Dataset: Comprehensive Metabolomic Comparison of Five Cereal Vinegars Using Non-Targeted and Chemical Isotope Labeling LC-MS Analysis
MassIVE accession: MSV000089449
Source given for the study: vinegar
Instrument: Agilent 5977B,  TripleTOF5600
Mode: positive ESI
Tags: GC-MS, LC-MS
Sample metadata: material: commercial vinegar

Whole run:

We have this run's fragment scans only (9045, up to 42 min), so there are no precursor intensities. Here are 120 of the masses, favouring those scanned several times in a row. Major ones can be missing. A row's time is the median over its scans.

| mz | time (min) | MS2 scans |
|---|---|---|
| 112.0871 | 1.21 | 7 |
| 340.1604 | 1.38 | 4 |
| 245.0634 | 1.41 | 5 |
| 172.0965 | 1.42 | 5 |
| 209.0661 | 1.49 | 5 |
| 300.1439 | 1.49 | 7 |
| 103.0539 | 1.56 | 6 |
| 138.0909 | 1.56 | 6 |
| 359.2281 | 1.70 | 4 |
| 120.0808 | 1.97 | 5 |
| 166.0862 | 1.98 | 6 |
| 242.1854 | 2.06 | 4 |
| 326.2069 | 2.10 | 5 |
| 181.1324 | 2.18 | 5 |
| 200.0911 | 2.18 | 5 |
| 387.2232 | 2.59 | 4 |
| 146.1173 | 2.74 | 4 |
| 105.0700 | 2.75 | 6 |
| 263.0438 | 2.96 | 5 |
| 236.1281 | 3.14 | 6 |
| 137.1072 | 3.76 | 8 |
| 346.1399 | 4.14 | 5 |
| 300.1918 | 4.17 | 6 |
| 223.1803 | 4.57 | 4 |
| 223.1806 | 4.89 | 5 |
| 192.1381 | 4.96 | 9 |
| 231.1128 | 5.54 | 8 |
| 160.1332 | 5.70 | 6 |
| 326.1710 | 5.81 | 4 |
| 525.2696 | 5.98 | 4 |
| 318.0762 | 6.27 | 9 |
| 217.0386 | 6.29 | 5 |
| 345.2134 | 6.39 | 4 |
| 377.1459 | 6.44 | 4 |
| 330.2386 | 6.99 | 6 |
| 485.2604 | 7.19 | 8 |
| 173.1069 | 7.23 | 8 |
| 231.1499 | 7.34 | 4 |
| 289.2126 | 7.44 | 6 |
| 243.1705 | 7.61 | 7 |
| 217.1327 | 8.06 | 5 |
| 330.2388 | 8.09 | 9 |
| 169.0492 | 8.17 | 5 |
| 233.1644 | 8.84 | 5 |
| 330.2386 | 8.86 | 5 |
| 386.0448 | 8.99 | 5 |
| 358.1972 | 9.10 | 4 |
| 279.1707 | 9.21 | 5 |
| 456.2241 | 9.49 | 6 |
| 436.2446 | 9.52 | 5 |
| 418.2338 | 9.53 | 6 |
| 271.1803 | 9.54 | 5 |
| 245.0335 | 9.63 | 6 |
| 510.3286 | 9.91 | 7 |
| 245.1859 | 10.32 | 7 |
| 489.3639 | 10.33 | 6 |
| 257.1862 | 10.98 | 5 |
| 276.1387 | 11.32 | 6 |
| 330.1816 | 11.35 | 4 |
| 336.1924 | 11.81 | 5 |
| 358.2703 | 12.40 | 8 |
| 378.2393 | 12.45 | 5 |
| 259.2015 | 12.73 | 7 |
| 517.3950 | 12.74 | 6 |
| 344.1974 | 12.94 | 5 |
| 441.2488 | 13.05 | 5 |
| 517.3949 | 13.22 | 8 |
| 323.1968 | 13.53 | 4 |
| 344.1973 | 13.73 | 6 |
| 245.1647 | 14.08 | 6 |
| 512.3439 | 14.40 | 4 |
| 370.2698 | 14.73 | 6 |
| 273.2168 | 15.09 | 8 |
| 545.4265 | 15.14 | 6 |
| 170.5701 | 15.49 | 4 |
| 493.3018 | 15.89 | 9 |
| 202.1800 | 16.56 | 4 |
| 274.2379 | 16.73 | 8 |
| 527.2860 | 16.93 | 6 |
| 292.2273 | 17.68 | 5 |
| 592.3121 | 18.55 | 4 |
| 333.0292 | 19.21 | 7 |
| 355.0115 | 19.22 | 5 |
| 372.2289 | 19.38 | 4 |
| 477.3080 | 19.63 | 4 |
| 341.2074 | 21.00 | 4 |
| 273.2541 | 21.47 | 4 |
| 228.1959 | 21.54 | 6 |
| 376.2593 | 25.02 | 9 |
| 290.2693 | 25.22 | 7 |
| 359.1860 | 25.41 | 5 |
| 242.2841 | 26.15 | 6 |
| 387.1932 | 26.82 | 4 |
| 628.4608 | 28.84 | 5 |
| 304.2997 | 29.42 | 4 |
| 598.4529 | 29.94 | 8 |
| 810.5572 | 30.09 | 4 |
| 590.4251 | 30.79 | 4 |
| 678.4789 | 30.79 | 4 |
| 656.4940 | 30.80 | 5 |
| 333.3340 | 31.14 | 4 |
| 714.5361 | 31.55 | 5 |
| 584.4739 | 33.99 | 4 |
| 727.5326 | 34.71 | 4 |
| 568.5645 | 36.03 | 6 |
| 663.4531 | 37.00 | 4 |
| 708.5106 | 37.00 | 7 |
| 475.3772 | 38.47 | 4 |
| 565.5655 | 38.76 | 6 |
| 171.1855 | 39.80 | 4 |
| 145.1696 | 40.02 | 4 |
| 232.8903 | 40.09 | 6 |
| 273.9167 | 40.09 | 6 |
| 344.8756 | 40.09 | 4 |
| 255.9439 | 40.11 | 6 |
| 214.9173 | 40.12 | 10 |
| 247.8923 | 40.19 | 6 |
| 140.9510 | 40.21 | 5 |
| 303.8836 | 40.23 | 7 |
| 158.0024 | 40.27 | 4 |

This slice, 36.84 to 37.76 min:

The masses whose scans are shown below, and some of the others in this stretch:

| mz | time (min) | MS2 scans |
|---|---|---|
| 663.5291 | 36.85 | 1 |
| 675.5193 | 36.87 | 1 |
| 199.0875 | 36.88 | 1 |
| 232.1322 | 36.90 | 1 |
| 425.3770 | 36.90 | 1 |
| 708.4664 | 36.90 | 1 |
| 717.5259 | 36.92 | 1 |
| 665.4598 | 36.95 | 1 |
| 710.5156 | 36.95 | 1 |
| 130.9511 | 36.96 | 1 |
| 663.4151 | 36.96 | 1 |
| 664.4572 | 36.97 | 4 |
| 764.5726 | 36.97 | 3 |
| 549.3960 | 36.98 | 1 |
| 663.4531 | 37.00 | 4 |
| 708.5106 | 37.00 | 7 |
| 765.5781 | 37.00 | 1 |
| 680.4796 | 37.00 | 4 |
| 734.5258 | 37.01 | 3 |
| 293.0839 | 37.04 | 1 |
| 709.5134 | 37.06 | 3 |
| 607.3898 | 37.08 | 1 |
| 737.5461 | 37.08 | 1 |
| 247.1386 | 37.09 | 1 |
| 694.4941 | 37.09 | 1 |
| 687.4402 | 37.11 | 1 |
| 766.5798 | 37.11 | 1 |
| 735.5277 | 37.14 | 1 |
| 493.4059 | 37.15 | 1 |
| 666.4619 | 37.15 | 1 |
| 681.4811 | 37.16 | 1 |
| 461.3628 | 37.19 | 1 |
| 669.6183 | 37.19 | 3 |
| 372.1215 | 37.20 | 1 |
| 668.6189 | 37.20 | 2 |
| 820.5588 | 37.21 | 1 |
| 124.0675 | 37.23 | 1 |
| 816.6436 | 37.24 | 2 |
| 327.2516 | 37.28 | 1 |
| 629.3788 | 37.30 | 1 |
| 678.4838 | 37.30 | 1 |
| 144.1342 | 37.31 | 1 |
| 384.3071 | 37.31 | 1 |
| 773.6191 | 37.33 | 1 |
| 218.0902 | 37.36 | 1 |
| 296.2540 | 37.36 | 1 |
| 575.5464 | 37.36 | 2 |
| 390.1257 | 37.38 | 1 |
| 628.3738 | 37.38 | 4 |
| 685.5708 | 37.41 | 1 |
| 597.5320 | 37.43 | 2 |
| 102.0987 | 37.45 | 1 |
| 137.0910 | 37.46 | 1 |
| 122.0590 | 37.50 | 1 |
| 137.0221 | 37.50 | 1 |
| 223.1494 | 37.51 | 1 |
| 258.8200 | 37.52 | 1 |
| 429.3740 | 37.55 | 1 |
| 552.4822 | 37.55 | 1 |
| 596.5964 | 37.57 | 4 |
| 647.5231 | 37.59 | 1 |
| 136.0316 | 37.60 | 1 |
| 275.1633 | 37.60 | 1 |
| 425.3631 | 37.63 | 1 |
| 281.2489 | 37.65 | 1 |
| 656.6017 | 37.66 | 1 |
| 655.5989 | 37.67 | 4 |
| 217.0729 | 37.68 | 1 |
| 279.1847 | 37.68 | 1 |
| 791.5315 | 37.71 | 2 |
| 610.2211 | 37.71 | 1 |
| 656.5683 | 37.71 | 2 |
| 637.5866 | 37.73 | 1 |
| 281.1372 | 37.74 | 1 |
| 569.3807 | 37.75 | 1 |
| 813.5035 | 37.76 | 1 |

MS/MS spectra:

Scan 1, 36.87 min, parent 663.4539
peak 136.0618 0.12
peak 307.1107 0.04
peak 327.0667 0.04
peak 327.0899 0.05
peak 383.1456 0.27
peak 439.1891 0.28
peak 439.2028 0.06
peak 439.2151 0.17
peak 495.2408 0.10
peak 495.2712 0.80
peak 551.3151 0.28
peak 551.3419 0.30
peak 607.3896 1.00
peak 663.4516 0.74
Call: C42H64O4P+; most likely C42H63O4P as [M+H]+. No structure assigned.

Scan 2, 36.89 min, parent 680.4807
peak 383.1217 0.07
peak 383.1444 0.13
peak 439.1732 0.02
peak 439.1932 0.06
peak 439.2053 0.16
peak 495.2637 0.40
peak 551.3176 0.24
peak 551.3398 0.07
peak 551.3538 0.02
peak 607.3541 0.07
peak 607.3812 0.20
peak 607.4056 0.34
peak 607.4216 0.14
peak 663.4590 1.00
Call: Appears at about the same time as scan 1, and together they fit one molecule, C42H63O4P, as [M+H]+ there and [M+NH4]+ here. [M+NH4]+ of C42H63O4P, probably Tris(2,4-di-tert-butylphenyl)phosphate, CC(C)(C)c1ccc(OP(=O)(Oc2ccc(C(C)(C)C)cc2C(C)(C)C)Oc2ccc(C(C)(C)C)cc2C(C)(C)C)c(C(C)(C)C)c1. Estimated probability 0.73.
Fragment ions:
  663.4590 C42H64O4P+
  495.2637 C30H40O4P+
  439.2053 C26H32O4P+
Ranked candidates for C42H63O4P [M+NH4]+:
  Tris(2,4-di-tert-butylphenyl)phosphate, CC(C)(C)c1ccc(OP(=O)(Oc2ccc(C(C)(C)C)cc2C(C)(C)C)Oc2ccc(C(C)(C)C)cc2C(C)(C)C)c(C(C)(C)C)c1, p=0.73
  not listed, p=0.27

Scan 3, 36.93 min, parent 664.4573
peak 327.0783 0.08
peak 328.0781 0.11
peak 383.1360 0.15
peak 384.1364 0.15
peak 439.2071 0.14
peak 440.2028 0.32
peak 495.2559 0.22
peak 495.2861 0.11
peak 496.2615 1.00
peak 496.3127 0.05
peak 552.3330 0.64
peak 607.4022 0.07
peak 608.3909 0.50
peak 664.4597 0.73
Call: Ion formula probably C42H64O4P+. What was isolated is the M+1 isotope of that ion.

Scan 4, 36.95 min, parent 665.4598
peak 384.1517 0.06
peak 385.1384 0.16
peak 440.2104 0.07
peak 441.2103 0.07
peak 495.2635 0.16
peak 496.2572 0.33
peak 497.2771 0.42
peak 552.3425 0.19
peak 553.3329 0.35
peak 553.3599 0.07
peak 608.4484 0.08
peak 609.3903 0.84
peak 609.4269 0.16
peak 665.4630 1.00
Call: Ion formula probably C42H64O4P+. What was isolated is the M+2 isotope of that ion.

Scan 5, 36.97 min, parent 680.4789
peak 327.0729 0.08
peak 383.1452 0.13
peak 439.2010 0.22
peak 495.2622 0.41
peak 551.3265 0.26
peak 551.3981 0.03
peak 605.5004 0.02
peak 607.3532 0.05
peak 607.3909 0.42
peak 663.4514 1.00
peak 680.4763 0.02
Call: Elutes with scan 1, and together they fit one molecule, C42H63O4P, as [M+H]+ there and [M+NH4]+ here. [M+NH4]+ of C42H63O4P, probably Tris(2,4-di-tert-butylphenyl)phosphate, CC(C)(C)c1ccc(OP(=O)(Oc2ccc(C(C)(C)C)cc2C(C)(C)C)Oc2ccc(C(C)(C)C)cc2C(C)(C)C)c(C(C)(C)C)c1. Estimated probability 0.73.
Fragment ions:
  680.4763 C42H67NO4P+ (precursor)
  663.4514 C42H64O4P+
  607.3909 C38H56O4P+
  551.3265 C34H48O4P+
  439.2010 C26H32O4P+
Ranked candidates for C42H63O4P [M+NH4]+:
  Tris(2,4-di-tert-butylphenyl)phosphate, CC(C)(C)c1ccc(OP(=O)(Oc2ccc(C(C)(C)C)cc2C(C)(C)C)Oc2ccc(C(C)(C)C)cc2C(C)(C)C)c(C(C)(C)C)c1, p=0.73
  tris(3,5-ditert-butylphenyl) phosphate, CC(C)(C)c1cc(OP(=O)(Oc2cc(C(C)(C)C)cc(C(C)(C)C)c2)Oc2cc(C(C)(C)C)cc(C(C)(C)C)c2)cc(C(C)(C)C)c1, p=0.04
  not listed, p=0.23

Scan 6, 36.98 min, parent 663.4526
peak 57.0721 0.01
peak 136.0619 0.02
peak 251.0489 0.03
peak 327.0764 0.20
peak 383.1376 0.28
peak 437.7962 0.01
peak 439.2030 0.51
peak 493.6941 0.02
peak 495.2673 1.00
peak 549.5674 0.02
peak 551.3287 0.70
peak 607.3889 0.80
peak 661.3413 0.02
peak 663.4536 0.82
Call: Appears at about the same time as scan 2, and the two masses fit one molecule, C42H63O4P, as [M+NH4]+ there and [M+H]+ here. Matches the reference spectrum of Tris(2,4-di-tert-butylphenyl)phosphate. Formula C42H63O4P, ion [M+H]+, structure CC(C)(C)c1ccc(OP(=O)(Oc2ccc(C(C)(C)C)cc2C(C)(C)C)Oc2ccc(C(C)(C)C)cc2C(C)(C)C)c(C(C)(C)C)c1.
Fragment ions:
  663.4536 C42H64O4P+ (precursor)
  607.3889 C38H56O4P+
  551.3287 C34H48O4P+
  495.2673 C30H40O4P+
  439.2030 C26H32O4P+

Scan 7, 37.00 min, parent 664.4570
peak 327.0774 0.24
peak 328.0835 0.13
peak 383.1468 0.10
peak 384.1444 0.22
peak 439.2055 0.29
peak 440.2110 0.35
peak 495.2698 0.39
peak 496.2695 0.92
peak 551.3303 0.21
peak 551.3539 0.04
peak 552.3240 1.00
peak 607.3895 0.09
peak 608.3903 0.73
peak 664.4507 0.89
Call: The ion is C42H64O4P+. What was isolated is the M+1 isotope of that ion.

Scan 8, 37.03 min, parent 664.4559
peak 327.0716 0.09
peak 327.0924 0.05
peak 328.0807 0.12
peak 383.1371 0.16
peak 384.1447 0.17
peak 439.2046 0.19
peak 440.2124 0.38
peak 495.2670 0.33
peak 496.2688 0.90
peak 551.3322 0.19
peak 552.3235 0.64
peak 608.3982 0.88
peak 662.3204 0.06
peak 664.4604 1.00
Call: The ion is C42H64O4P+. What was isolated is the M+1 isotope of that ion.

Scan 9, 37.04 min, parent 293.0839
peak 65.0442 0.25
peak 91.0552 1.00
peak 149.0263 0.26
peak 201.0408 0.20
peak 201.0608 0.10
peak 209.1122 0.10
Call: Candidate ion formulas, none certain: C9H18NaO9+, score 0.09. Low-mass fragments fit 91.0552 C7H7+.

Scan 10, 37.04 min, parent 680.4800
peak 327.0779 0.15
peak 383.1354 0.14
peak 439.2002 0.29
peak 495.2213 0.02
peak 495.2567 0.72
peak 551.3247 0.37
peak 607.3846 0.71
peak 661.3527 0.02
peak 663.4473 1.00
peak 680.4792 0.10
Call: Appears at about the same time as scan 1, and the two masses fit one molecule, C42H63O4P, as [M+H]+ there and [M+NH4]+ here. The ion is then C42H67NO4P+.

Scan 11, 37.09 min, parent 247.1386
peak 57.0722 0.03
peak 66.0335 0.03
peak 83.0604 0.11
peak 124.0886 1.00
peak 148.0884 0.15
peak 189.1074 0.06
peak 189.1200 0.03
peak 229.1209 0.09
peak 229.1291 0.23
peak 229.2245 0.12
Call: Losses from the precursor: H2O to 229.1291. Low-mass fragments fit 83.0604 C4H7N2+.

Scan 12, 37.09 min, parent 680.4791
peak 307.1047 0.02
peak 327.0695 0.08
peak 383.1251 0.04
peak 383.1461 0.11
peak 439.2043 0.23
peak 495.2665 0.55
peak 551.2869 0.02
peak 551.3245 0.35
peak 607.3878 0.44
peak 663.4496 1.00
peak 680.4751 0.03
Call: This mass peaks at the same time as that of scan 1, and together they fit one molecule, C42H63O4P, as [M+H]+ there and [M+NH4]+ here. The ion is then C42H67NO4P+.

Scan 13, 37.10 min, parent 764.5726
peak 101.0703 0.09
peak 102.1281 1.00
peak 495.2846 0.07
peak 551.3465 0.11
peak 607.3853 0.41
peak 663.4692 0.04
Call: Low-mass fragments fit 102.1281 C6H16N+, 101.0703 C4H9N2O+.

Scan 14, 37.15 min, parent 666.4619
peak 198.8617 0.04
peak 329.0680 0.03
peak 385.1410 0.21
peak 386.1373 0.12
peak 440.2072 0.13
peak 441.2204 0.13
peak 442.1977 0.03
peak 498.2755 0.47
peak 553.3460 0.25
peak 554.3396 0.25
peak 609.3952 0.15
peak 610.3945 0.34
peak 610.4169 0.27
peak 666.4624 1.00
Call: Ion formula probably C34H70NO7P2+. Estimated probability 0.51.
Fragment ions:
  666.4624 C34H70NO7P2+ (precursor)
  554.3396 C26H54NO7P2+
  553.3460 C27H55O7P2+
  498.2755 C22H46NO7P2+
  441.2204 C19H39O7P2+

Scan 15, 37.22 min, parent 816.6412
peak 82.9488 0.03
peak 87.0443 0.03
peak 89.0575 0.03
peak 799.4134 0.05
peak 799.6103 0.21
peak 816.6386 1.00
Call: Ion formula probably C42H90NO13+. Estimated probability 0.56.
Fragment ions:
  816.6386 C42H90NO13+ (precursor)
  799.6103 C42H87O13+
  87.0443 C4H7O2+
Ranked candidates for C42H86O13 [M+NH4]+:
  CCCCCCCCCCCCCCCCCCOCCOCCOCCOCCOCCOCCOCCOCCOCCOCCOCCOCCO, p=0.37
  not listed, p=0.63

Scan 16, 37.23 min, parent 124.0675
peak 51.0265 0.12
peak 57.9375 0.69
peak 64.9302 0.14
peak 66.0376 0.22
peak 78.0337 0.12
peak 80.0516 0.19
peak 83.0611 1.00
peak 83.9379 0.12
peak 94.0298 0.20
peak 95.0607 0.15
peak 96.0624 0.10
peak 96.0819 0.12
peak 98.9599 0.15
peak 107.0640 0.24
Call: No annotation.

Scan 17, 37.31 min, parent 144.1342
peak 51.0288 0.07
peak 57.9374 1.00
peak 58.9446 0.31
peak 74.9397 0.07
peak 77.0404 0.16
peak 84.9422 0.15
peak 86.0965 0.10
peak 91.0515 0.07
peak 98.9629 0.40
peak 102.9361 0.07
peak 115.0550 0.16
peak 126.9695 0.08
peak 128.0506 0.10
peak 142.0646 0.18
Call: No confident match or formula.

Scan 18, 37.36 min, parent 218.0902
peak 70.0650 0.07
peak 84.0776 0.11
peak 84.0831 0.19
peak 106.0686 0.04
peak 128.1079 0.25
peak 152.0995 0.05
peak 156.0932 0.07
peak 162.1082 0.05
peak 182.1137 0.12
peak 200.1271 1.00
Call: Losses from the precursor: HCl to 182.1137. Low-mass fragments fit 70.0650 C4H8N+.

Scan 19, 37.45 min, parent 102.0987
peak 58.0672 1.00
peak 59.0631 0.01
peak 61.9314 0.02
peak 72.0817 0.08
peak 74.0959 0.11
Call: No annotation.

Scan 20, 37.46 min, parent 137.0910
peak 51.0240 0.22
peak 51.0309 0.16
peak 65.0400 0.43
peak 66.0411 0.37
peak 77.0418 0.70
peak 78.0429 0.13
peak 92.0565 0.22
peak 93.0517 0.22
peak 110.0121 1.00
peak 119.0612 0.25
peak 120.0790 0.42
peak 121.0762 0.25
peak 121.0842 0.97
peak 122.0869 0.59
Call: No annotation.

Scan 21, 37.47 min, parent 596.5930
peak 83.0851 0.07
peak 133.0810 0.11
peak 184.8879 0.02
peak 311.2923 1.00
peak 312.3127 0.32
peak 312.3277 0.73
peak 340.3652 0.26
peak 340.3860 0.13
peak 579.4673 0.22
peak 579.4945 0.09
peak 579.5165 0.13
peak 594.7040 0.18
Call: Ion formula probably C38H78NO3+. This scan alone may not settle the call.

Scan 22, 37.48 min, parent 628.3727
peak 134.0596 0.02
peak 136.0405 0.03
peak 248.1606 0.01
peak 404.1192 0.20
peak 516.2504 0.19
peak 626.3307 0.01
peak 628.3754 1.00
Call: Bemotrizinol, C38H49N3O5, [M+H]+, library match (level 2). SMILES CCCCC(CC)COc1ccc(-c2nc(-c3ccc(OC)cc3)nc(-c3ccc(OCC(CC)CCCC)cc3O)n2)c(O)c1. Compound class: Benzenoids > Phenol ethers.
Fragment ions:
  628.3754 C38H50N3O5+ (precursor)
  516.2504 C30H34N3O5+
  248.1606 C10H22N3O4+
  136.0405 C7H6NO2+
  134.0596 C8H8NO+

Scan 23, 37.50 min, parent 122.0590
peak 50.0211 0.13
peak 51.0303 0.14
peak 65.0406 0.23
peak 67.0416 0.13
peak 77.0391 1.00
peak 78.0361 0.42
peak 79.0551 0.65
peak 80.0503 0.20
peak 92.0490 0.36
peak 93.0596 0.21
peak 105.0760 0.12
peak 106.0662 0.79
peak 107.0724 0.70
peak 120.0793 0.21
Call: Ion formula probably C7H8NO+. This spectrum alone may not be enough to confirm it.

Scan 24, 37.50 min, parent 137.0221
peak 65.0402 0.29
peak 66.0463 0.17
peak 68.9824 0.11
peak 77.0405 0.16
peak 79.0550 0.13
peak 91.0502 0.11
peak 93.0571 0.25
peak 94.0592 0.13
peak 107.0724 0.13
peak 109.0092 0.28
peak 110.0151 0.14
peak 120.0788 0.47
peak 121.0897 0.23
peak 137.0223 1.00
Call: Unknown.

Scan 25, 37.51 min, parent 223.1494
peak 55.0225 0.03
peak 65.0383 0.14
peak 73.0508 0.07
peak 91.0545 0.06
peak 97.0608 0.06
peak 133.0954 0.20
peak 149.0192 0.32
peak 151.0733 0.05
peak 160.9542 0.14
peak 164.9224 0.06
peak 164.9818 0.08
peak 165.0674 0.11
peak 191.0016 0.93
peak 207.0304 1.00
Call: Low-mass fragments fit 91.0545 C7H7+, 65.0383 C5H5+.

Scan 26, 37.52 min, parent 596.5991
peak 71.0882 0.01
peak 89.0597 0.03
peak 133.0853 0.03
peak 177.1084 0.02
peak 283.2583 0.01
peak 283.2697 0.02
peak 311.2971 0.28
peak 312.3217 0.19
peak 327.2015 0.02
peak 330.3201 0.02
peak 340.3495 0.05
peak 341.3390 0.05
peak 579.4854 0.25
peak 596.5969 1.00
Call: The ion is C38H78NO3+. This scan alone may not settle the call.

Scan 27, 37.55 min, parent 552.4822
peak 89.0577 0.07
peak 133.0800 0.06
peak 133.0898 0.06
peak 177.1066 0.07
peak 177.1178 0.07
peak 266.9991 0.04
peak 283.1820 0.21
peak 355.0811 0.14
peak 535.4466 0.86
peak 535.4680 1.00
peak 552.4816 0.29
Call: Ion formula probably C30H66NO7+. This scan alone may not settle the call.

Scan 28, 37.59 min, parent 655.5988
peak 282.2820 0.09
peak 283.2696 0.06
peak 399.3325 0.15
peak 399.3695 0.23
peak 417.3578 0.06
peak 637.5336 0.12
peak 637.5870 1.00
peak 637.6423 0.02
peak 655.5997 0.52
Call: C39H79N2O5+; most likely C39H78N2O5 as [M+H]+. No structure assigned. This scan alone may not settle the call. Estimated probability 0.90.
Fragment ions:
  655.5997 C39H79N2O5+ (precursor)
  637.5870 C39H77N2O4+
  417.3578 C24H49O5+
Ranked candidates for C39H78N2O5 [M+H]+:
  CCCCCCCCCCCCCCCC(=O)N(CCO)CC(O)CN(CCO)C(=O)CCCCCCCCCCCCCCC, p=0.43
  CCCCCCCCCCCCCCCC(=O)N(CCO)C(C(C)O)N(CCO)C(=O)CCCCCCCCCCCCCCC, p=0.12
  not listed, p=0.45

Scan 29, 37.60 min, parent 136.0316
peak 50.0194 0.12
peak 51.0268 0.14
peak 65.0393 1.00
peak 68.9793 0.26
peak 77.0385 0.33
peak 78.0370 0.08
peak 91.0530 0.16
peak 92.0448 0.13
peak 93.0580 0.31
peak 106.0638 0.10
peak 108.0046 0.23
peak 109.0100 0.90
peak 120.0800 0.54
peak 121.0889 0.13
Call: Unassigned.

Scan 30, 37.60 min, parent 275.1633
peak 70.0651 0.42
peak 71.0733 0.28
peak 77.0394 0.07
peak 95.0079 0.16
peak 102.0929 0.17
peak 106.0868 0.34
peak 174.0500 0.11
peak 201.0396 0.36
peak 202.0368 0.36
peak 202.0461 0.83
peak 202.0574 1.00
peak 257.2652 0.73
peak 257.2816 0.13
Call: Low-mass fragments fit 77.0394 C6H5+, 70.0651 C4H8N+.

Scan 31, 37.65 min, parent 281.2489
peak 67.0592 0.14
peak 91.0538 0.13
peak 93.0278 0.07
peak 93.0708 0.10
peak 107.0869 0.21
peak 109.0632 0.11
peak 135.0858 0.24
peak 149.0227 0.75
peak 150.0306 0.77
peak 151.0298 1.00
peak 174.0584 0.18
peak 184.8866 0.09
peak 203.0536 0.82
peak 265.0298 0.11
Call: Ion formula probably C18H33O2+. This spectrum alone may not be enough to confirm it. Much of the strong signal is not assigned to this ion.

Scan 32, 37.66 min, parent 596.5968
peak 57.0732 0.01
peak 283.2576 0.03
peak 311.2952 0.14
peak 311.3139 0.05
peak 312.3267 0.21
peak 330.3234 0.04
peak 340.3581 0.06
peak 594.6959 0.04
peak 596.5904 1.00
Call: Candidate ion formulas, none certain: C38H78NO3+, score 0.39.

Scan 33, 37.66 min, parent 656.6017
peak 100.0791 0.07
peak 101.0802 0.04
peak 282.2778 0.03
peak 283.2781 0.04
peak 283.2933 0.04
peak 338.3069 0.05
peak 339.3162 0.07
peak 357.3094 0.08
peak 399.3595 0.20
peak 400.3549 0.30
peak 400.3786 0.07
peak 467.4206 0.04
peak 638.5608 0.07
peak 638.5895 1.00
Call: Ion formula probably C39H79N2O5+. What was isolated is the M+1 isotope of that ion.

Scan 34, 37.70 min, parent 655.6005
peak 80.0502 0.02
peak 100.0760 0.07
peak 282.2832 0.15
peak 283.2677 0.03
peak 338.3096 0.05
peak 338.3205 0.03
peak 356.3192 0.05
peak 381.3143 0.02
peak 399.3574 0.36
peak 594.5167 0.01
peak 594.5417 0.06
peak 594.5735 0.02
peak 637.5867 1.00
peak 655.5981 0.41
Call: C39H79N2O5+; most likely C39H78N2O5 as [M+H]+. No structure assigned. Estimated probability 0.98.
Fragment ions:
  655.5981 C39H79N2O5+ (precursor)
  637.5867 C39H77N2O4+
  399.3574 C23H47N2O3+
  100.0760 C5H10NO+
Ranked candidates for C39H78N2O5 [M+H]+:
  CCCCCCCCCCCCCCCC(=O)N(CCO)CC(O)CN(CCO)C(=O)CCCCCCCCCCCCCCC, p=0.47
  CCCCCCCCCCCCCCCC(=O)N(CCO)C(C(C)O)N(CCO)C(=O)CCCCCCCCCCCCCCC, p=0.13
  not listed, p=0.40

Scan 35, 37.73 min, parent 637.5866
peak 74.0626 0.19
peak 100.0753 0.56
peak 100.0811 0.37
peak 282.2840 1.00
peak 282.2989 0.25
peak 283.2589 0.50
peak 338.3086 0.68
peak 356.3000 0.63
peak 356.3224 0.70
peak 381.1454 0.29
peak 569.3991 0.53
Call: Appears at about the same time as scan 28, and together they fit one molecule, C39H78N2O5, as [M+H]+ there and [M+H-H2O]+ here. The ion is then C39H77N2O4+.

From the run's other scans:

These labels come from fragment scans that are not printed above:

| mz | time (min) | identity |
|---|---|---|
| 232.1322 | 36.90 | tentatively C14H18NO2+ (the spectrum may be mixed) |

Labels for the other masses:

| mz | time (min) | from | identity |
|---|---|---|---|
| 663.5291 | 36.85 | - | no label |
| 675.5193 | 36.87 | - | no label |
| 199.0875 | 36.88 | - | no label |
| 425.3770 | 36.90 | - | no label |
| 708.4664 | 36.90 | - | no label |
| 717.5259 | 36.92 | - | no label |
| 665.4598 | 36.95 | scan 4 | perhaps an isotope peak of C42H64O4P+ |
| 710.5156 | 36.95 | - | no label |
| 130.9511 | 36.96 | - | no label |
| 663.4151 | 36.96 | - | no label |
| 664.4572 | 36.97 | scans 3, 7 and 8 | perhaps an isotope peak of C42H64O4P+ |
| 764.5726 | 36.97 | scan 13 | no label |
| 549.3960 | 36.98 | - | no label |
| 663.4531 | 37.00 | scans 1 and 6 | putatively Tris(2,4-di-tert-butylphenyl)phosphate, C42H63O4P [M+H]+, usually a lab contaminant |
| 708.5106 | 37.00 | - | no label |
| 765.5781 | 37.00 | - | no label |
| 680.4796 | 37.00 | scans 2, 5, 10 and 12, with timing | probably [M+NH4]+ of the molecule that gives 663.4531 (putatively Tris(2,4-di-tert-butylphenyl)phosphate), usually a lab contaminant |
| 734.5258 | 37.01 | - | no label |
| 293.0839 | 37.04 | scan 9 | no label |
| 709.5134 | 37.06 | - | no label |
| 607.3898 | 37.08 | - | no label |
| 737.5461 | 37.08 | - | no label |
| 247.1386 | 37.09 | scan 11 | no label |
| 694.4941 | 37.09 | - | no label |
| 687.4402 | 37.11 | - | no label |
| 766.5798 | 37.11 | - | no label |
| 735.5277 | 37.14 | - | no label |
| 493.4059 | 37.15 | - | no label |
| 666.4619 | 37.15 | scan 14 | tentatively C34H70NO7P2+ |
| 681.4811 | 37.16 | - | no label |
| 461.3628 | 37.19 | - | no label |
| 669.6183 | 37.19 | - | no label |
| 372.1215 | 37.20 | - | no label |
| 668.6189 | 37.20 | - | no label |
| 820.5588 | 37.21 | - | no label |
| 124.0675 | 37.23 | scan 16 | no label |
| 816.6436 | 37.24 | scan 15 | tentatively C42H90NO13+ |
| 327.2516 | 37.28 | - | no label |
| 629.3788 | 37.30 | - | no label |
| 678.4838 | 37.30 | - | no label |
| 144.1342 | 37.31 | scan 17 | no label |
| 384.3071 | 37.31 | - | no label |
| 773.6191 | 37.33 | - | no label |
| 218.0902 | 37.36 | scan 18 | no label |
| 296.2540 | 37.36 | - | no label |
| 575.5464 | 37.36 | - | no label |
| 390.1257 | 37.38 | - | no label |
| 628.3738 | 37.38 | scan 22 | putatively Bemotrizinol, C38H49N3O5 [M+H]+, usually a lab contaminant |
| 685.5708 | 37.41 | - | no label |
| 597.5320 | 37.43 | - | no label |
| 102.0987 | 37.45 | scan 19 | no label |
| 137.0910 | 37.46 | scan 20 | no label |
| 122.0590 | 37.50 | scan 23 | tentatively C7H8NO+ |
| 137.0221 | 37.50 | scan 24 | no label |
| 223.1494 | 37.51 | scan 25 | no label |
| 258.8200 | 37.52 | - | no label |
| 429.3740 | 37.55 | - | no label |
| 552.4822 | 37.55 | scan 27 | tentatively C30H66NO7+ |
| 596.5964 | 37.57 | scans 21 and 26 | tentatively C38H78NO3+ |
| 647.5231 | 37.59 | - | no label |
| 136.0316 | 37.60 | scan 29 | no label |
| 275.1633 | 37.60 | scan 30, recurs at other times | no label (perhaps background, or a peak's tail) |
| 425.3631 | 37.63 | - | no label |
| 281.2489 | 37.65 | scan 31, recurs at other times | tentatively C18H33O2+ (the spectrum may be mixed) (perhaps background, or a peak's tail) |
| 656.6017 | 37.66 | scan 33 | perhaps an isotope peak of C39H79N2O5+ |
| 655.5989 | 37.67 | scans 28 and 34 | probably C39H78N2O5 [M+H]+ |
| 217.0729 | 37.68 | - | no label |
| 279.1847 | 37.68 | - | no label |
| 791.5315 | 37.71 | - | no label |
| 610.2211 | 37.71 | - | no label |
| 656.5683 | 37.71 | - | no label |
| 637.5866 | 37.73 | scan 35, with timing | probably [M+H-H2O]+ of the molecule that gives 655.5989 (C39H78N2O5) |
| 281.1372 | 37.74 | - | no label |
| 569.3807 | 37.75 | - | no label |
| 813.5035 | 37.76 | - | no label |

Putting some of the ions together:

- At 37.00 min, 2 masses probably come from one molecule, putatively Tris(2,4-di-tert-butylphenyl)phosphate (C42H63O4P), usually a lab contaminant: 663.4531 [M+H]+ and 680.4796 [M+NH4]+.
- At 37.67 min, 2 masses probably come from one molecule, C39H78N2O5: 655.5989 [M+H]+ and 637.5866 [M+H-H2O]+.